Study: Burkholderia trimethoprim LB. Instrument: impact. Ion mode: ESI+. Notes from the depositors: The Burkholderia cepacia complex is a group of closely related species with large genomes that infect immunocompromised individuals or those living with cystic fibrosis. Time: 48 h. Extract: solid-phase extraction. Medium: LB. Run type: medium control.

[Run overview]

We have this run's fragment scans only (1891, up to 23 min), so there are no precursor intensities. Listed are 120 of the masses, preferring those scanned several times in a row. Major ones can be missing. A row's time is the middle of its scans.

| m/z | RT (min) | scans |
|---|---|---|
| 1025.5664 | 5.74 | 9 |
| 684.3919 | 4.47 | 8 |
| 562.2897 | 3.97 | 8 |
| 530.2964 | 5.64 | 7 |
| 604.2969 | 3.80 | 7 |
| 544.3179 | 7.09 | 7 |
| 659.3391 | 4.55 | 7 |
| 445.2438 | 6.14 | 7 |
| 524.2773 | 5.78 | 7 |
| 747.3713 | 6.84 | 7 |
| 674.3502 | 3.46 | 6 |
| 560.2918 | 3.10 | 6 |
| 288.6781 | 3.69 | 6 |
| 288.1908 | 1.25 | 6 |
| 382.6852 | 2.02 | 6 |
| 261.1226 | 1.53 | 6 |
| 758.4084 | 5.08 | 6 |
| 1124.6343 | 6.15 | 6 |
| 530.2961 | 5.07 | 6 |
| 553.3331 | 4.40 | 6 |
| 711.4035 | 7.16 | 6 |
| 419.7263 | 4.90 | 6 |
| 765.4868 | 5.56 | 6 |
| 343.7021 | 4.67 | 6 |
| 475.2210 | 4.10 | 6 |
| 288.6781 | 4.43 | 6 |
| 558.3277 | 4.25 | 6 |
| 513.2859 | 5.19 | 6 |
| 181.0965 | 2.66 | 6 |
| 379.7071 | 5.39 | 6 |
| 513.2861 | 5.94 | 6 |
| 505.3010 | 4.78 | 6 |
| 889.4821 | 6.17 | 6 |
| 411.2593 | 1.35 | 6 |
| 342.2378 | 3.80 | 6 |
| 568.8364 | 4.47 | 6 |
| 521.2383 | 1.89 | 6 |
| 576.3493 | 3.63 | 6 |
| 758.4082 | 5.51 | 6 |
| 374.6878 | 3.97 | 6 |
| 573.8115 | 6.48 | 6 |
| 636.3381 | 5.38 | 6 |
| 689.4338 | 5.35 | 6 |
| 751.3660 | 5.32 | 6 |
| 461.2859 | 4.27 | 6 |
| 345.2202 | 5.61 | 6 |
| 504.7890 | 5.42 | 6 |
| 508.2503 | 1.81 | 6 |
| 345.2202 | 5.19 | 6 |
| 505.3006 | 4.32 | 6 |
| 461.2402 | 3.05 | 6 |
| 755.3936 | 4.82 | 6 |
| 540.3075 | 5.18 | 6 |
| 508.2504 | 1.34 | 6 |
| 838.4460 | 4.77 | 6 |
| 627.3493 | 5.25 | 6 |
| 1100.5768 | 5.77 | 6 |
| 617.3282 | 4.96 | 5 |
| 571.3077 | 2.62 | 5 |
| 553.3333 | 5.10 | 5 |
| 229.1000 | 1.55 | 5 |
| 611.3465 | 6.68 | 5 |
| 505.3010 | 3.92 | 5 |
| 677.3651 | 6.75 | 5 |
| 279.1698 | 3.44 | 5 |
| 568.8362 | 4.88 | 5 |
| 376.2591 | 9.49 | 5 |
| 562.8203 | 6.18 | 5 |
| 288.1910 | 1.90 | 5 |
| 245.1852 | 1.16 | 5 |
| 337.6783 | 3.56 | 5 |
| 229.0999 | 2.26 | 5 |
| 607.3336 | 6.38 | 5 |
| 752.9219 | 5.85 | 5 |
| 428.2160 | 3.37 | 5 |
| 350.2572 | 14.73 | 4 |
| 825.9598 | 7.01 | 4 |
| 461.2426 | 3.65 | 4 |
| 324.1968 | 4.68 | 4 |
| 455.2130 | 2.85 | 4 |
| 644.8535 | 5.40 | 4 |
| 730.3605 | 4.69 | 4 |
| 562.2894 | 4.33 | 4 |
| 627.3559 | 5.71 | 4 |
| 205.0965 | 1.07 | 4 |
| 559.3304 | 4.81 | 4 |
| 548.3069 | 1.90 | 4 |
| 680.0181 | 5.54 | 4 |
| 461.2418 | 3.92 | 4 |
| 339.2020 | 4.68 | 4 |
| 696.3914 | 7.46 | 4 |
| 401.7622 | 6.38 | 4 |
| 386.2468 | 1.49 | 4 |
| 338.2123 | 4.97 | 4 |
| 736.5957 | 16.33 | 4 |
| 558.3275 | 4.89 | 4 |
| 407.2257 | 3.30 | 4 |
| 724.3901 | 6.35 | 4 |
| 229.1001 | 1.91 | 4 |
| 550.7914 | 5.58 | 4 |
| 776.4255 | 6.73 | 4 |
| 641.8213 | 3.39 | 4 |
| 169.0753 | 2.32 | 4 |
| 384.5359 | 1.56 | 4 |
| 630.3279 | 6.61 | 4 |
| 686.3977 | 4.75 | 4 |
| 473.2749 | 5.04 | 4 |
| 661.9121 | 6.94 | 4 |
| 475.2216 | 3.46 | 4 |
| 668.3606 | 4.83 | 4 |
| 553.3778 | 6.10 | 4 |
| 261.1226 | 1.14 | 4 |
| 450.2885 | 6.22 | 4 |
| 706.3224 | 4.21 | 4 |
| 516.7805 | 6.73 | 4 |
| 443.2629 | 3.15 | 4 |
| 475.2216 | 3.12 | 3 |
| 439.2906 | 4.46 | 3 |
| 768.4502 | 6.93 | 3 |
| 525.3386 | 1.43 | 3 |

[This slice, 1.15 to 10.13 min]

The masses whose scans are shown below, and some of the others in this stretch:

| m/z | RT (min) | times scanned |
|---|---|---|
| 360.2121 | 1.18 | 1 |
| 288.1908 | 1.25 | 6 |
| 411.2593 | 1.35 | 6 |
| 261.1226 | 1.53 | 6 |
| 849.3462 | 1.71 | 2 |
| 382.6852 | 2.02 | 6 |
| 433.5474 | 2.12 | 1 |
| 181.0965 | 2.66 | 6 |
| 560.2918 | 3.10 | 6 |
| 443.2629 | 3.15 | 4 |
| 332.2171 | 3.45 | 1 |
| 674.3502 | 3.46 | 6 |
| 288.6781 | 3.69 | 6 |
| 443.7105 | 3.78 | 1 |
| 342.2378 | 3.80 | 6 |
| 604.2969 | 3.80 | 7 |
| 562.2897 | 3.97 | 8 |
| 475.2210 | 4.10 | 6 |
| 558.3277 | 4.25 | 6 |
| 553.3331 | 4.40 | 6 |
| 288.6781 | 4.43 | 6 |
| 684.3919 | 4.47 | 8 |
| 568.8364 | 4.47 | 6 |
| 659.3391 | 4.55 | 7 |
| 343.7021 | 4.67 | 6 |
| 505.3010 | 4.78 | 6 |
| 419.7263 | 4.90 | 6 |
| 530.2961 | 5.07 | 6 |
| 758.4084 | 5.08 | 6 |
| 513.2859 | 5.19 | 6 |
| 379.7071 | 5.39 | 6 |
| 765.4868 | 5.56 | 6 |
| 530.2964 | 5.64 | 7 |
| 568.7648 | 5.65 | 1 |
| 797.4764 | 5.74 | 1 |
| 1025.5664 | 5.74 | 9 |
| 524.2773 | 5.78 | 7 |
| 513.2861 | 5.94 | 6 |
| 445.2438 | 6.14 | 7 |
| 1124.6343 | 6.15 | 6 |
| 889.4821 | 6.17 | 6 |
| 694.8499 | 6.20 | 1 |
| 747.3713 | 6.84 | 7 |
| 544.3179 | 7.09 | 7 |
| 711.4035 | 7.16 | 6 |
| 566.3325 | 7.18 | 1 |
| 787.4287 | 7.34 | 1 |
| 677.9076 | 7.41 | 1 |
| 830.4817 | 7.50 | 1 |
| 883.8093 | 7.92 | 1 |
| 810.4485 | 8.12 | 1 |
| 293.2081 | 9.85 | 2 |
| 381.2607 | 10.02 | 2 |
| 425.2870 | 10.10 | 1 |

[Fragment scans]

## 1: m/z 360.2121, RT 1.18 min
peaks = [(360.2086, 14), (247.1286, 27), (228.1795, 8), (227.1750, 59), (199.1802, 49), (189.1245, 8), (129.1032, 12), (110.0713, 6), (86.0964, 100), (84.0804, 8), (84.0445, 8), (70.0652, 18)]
C16H30N3O6+; most likely C16H29N3O6 as [M+H]+. No structure assigned.
Chance of each structure for C16H29N3O6 [M+H]+:
Ile-Ile-Asp, CCC(C)C(N)C(=O)NC(C(=O)NC(CC(=O)O)C(=O)O)C(C)CC, p=11%
Ile-Leu-Asp, CCC(C)C(N)C(=O)NC(CC(C)C)C(=O)NC(CC(=O)O)C(=O)O, p=9%
Leu-Ile-Asp, CCC(C)C(NC(=O)C(N)CC(C)C)C(=O)NC(CC(=O)O)C(=O)O, p=8%
Leu-Leu-Asp, CC(C)CC(N)C(=O)NC(CC(C)C)C(=O)NC(CC(=O)O)C(=O)O, p=6%
not listed, p=66%
Peak assignments:
m/z 70.0652 C4H8N+
m/z 84.0445 C4H6NO+
m/z 84.0804 C5H10N+
m/z 86.0964 C5H12N+
m/z 110.0713 C5H8N3+
m/z 199.1802 C11H23N2O+
m/z 227.1750 C12H23N2O2+
m/z 247.1286 C10H19N2O5+
m/z 360.2086 C16H30N3O6+ (precursor)

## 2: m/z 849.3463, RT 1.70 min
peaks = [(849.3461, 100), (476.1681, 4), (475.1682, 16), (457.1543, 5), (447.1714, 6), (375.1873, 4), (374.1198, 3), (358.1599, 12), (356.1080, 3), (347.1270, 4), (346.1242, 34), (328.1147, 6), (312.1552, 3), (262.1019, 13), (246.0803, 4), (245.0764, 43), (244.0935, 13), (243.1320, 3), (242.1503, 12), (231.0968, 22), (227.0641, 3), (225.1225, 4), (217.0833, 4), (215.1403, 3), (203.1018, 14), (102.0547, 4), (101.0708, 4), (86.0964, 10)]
C33H53N8O18+; most likely C33H52N8O18 as [M+H]+. No structure assigned.
Peak assignments:
m/z 86.0964 C5H12N+
m/z 101.0708 C4H9N2O+
m/z 102.0547 C4H8NO2+
m/z 203.1018 C8H15N2O4+
m/z 217.0833 C9H9N6O+
m/z 225.1225 C11H17N2O3+
m/z 231.0968 C9H15N2O5+
m/z 242.1503 C11H20N3O3+
m/z 476.1681 C22H26N3O9+
m/z 849.3461 C33H53N8O18+ (precursor)

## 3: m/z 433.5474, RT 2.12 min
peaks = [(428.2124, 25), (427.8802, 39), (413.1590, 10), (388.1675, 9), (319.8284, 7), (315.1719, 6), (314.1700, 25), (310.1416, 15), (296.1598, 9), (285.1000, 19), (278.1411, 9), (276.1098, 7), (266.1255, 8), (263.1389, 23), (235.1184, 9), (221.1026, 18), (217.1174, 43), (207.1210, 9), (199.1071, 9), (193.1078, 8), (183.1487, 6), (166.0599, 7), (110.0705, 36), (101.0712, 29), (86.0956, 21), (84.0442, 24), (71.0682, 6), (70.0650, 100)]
By mass alone: 110.0705 C5H8N3+, 101.0712 C4H9N2O+, 86.0956 C5H12N+, 84.0442 C4H6NO+, 70.0650 C4H8N+.

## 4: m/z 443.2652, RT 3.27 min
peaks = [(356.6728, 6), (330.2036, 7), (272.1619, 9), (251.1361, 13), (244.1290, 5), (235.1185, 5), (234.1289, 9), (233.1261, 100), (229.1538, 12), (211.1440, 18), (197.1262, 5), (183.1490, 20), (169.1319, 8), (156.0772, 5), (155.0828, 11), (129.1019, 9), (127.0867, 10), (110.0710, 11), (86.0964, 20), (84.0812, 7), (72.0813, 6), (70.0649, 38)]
Best ion formula, uncertain: C22H36N4NaO4+.
Peak assignments:
m/z 70.0649 C4H8N+
m/z 72.0813 C4H10N+
m/z 84.0812 C5H10N+
m/z 86.0964 C5H12N+
m/z 110.0710 C5H8N3+
m/z 127.0867 C6H11N2O+
m/z 129.1019 C6H13N2O+
m/z 197.1262 C8H18N2NaO2+
m/z 211.1440 C11H19N2O2+
m/z 233.1261 C11H18N2NaO2+
m/z 235.1185 C11H15N4O2+
m/z 251.1361 C11H20N2NaO3+
m/z 272.1619 C15H23NNaO2+
m/z 330.2036 C18H29NNaO3+

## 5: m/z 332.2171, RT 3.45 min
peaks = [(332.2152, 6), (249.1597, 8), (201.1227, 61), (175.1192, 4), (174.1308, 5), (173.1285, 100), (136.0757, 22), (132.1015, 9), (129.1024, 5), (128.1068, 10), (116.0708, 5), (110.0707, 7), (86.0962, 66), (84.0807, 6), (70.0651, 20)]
C15H30N3O5+; most likely C15H29N3O5 as [M+H]+. No structure assigned. Likely class: Carboxylic acids and derivatives.
Chance of each structure for C15H29N3O5 [M+H]+:
Ser-Ile-Ile, CCC(C)C(NC(=O)C(NC(=O)C(N)CO)C(C)CC)C(=O)O, p=16%
Ser-Ile-Leu, CCC(C)C(NC(=O)C(N)CO)C(=O)NC(CC(C)C)C(=O)O, p=10%
Ser-Leu-Leu, CC(C)CC(NC(=O)C(CC(C)C)NC(=O)C(N)CO)C(=O)O, p=4%
Ser-Leu-Ile, CCC(C)C(NC(=O)C(CC(C)C)NC(=O)C(N)CO)C(=O)O, p=4%
not listed, p=66%
Peak assignments:
m/z 70.0651 C4H8N+
m/z 84.0807 C5H10N+
m/z 86.0962 C5H12N+
m/z 110.0707 C5H8N3+
m/z 116.0708 C5H10NO2+
m/z 128.1068 C7H14NO+
m/z 129.1024 C6H13N2O+
m/z 132.1015 C6H14NO2+
m/z 136.0757 C8H10NO+
m/z 173.1285 C8H17N2O2+
m/z 201.1227 C9H17N2O3+
m/z 249.1597 C14H21N2O2+
m/z 332.2152 C15H30N3O5+ (precursor)

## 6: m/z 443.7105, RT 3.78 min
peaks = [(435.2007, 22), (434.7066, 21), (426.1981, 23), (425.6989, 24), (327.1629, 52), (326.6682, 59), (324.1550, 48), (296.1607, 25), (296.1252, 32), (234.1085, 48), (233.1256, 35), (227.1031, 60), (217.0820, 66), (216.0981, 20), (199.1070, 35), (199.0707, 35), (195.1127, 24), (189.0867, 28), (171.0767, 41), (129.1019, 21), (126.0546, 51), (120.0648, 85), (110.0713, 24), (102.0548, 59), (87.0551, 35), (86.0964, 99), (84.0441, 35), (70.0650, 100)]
Precursor loses H2O to 425.6989. By mass alone: 120.0648 C4H10NO3+, 102.0548 C4H8NO2+, 87.0551 C3H7N2O+, 86.0964 C5H12N+, 84.0441 C4H6NO+, 70.0650 C4H8N+.

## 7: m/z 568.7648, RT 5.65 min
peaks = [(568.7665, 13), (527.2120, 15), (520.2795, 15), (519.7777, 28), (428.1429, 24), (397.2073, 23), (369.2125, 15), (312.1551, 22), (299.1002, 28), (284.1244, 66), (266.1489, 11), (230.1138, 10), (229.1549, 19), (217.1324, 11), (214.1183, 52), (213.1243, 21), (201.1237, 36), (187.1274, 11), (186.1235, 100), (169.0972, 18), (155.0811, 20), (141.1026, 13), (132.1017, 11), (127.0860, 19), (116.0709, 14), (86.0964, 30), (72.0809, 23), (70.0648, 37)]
By mass alone: 141.1026 C7H13N2O+, 116.0709 C5H10NO2+, 86.0964 C5H12N+, 72.0809 C4H10N+, 70.0648 C4H8N+.

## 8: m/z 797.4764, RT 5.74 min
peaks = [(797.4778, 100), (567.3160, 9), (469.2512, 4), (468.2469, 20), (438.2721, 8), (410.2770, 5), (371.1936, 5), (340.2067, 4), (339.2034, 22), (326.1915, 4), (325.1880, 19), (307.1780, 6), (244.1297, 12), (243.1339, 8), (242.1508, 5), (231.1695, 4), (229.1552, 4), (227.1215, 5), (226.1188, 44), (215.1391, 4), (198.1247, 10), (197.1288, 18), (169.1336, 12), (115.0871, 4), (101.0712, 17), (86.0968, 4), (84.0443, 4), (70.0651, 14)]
C37H65N8O11+; most likely C37H64N8O11 as [M+H]+. No structure assigned.
Peak assignments:
m/z 70.0651 C4H8N+
m/z 84.0443 C4H6NO+
m/z 86.0968 C5H12N+
m/z 101.0712 C4H9N2O+
m/z 115.0871 C5H11N2O+
m/z 169.1336 C9H17N2O+
m/z 197.1288 C10H17N2O2+
m/z 215.1391 C10H19N2O3+
m/z 226.1188 C10H16N3O3+
m/z 231.1695 C11H23N2O3+
m/z 468.2469 C21H34N5O7+
m/z 797.4778 C37H65N8O11+ (precursor)

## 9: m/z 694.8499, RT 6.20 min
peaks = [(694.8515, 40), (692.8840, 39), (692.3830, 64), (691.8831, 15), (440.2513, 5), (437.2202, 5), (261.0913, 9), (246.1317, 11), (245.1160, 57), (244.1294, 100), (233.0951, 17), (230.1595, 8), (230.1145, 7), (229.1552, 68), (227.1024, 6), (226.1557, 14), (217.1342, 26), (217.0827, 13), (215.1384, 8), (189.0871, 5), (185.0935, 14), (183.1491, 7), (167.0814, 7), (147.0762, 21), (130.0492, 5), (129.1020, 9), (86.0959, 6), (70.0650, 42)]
By mass alone: 147.0762 C5H11N2O3+, 130.0492 C5H8NO3+, 86.0959 C5H12N+, 70.0650 C4H8N+.

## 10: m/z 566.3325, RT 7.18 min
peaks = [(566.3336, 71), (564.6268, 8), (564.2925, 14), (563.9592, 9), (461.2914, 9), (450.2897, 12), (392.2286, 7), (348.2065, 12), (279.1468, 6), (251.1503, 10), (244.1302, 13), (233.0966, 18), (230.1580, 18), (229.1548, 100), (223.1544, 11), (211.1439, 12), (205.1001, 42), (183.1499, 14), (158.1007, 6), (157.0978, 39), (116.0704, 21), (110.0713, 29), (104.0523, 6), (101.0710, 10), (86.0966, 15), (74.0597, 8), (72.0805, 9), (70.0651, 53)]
By mass alone: 116.0704 C5H10NO2+, 101.0710 C4H9N2O+, 86.0966 C5H12N+, 74.0597 C3H8NO+, 72.0805 C4H10N+, 70.0651 C4H8N+.

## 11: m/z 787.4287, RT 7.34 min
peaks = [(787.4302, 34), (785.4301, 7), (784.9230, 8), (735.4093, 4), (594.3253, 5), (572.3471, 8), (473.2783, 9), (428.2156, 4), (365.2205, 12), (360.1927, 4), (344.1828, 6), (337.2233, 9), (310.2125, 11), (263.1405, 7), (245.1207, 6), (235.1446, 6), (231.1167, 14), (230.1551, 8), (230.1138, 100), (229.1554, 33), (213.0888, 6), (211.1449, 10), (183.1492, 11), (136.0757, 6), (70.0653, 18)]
By mass alone: 136.0757 C8H10NO+, 70.0653 C4H8N+.

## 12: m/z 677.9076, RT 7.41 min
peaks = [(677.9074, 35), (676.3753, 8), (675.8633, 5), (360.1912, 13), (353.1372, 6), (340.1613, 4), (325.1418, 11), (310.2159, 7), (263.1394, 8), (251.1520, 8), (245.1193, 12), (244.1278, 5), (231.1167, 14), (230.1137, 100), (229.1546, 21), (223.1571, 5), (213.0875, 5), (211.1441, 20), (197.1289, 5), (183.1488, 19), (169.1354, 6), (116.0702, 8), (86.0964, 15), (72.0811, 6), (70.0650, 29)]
By mass alone: 116.0702 C5H10NO2+, 86.0964 C5H12N+, 72.0811 C4H10N+, 70.0650 C4H8N+.

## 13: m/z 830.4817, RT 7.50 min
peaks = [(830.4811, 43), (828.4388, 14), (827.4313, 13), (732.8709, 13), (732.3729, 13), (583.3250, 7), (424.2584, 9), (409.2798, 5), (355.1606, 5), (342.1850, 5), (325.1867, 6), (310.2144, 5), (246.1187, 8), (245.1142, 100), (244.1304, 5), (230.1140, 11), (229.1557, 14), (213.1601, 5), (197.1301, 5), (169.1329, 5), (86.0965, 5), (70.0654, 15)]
By mass alone: 86.0965 C5H12N+, 70.0654 C4H8N+.

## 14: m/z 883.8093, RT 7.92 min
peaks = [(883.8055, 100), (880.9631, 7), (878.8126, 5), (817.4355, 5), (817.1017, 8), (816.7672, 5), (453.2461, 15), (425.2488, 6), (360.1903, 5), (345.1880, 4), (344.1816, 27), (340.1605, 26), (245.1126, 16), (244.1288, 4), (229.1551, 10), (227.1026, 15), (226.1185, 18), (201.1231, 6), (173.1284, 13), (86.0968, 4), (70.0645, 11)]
By mass alone: 86.0968 C5H12N+, 70.0645 C4H8N+.

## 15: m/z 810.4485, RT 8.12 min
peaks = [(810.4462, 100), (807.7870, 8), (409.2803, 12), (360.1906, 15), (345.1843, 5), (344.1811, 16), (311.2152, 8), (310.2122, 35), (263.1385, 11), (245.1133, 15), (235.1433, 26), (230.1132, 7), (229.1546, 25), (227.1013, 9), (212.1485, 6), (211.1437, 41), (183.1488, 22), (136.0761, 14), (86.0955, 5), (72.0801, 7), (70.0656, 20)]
By mass alone: 136.0761 C8H10NO+, 86.0955 C5H12N+, 72.0801 C4H10N+, 70.0656 C4H8N+.

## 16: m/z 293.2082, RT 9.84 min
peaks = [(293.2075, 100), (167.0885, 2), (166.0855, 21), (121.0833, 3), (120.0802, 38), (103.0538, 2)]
Not annotated.

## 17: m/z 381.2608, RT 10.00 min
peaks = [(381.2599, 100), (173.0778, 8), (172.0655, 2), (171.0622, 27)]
Best ion formula, uncertain: C20H38NaO5+.
Peak assignments:
m/z 171.0622 C6H12NaO4+
m/z 173.0778 C6H14NaO4+
m/z 381.2599 C20H38NaO5+ (precursor)

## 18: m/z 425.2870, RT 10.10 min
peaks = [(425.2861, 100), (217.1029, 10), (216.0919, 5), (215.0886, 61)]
C22H42NaO6+; most likely C22H42O6 as [M+Na]+. No structure assigned.
Peak assignments:
m/z 215.0886 C8H16NaO5+
m/z 425.2861 C22H42NaO6+ (precursor)

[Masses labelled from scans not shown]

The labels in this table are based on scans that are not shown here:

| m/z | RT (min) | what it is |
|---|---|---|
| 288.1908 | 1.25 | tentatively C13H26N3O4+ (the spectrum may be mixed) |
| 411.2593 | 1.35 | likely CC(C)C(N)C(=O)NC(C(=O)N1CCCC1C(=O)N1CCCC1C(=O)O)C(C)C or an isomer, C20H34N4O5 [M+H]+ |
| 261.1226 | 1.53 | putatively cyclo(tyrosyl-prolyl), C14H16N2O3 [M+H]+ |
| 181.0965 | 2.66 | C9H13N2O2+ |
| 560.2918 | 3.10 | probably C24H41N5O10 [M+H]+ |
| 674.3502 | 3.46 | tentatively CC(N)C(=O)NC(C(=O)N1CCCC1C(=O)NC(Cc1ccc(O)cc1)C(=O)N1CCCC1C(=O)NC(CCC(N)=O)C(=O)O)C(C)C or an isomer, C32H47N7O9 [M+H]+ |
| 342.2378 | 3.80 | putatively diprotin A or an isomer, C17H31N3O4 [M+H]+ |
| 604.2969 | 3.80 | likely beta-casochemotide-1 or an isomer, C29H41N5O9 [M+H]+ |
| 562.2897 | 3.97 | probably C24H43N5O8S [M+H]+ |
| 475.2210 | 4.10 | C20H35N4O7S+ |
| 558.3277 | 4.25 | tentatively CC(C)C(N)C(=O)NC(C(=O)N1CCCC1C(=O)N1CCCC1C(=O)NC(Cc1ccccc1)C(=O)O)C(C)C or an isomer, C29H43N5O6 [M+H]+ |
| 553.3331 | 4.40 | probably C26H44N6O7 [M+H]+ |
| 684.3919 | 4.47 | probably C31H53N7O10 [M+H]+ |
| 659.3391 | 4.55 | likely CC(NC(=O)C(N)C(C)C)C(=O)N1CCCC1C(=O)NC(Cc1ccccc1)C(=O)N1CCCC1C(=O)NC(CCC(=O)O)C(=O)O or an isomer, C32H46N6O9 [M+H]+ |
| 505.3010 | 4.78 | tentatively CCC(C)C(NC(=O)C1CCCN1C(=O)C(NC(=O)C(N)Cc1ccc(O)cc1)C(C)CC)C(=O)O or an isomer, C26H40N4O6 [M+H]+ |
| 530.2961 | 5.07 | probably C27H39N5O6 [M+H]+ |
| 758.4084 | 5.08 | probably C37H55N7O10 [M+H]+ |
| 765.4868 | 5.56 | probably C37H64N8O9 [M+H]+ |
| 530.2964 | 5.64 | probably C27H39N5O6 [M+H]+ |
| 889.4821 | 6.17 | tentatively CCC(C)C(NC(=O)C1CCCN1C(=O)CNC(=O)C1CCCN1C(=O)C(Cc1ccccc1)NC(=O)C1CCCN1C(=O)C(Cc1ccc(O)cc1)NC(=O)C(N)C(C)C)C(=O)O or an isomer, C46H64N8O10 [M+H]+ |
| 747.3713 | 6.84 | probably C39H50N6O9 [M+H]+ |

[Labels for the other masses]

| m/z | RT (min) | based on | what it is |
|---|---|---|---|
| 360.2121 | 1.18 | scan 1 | probably C16H29N3O6 [M+H]+ |
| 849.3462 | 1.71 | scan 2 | probably C33H52N8O18 [M+H]+ |
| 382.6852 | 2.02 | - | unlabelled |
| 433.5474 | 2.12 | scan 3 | unlabelled |
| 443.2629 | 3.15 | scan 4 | tentatively C22H36N4NaO4+ |
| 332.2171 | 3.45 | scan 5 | probably C15H29N3O5 [M+H]+ |
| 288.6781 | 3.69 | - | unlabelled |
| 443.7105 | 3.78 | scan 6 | unlabelled |
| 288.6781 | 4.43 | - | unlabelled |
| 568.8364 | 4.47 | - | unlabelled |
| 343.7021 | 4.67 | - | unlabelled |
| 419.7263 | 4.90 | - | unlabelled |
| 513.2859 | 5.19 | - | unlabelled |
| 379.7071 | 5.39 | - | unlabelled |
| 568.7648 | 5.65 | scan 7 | unlabelled |
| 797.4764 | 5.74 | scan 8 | probably C37H64N8O11 [M+H]+ |
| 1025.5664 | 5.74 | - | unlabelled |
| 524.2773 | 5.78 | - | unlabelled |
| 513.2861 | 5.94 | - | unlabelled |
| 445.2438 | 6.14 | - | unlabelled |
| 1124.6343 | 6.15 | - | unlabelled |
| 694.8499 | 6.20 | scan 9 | unlabelled |
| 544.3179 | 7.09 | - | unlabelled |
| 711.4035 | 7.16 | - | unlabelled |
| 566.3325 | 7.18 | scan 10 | unlabelled |
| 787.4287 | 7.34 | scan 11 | unlabelled |
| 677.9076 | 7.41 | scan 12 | unlabelled |
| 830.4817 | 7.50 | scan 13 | unlabelled |
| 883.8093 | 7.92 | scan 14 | unlabelled |
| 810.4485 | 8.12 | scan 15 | unlabelled |
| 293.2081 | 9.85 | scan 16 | unlabelled |
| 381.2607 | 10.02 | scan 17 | tentatively C20H38NaO5+ |
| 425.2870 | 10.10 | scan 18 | probably C22H42O6 [M+Na]+ |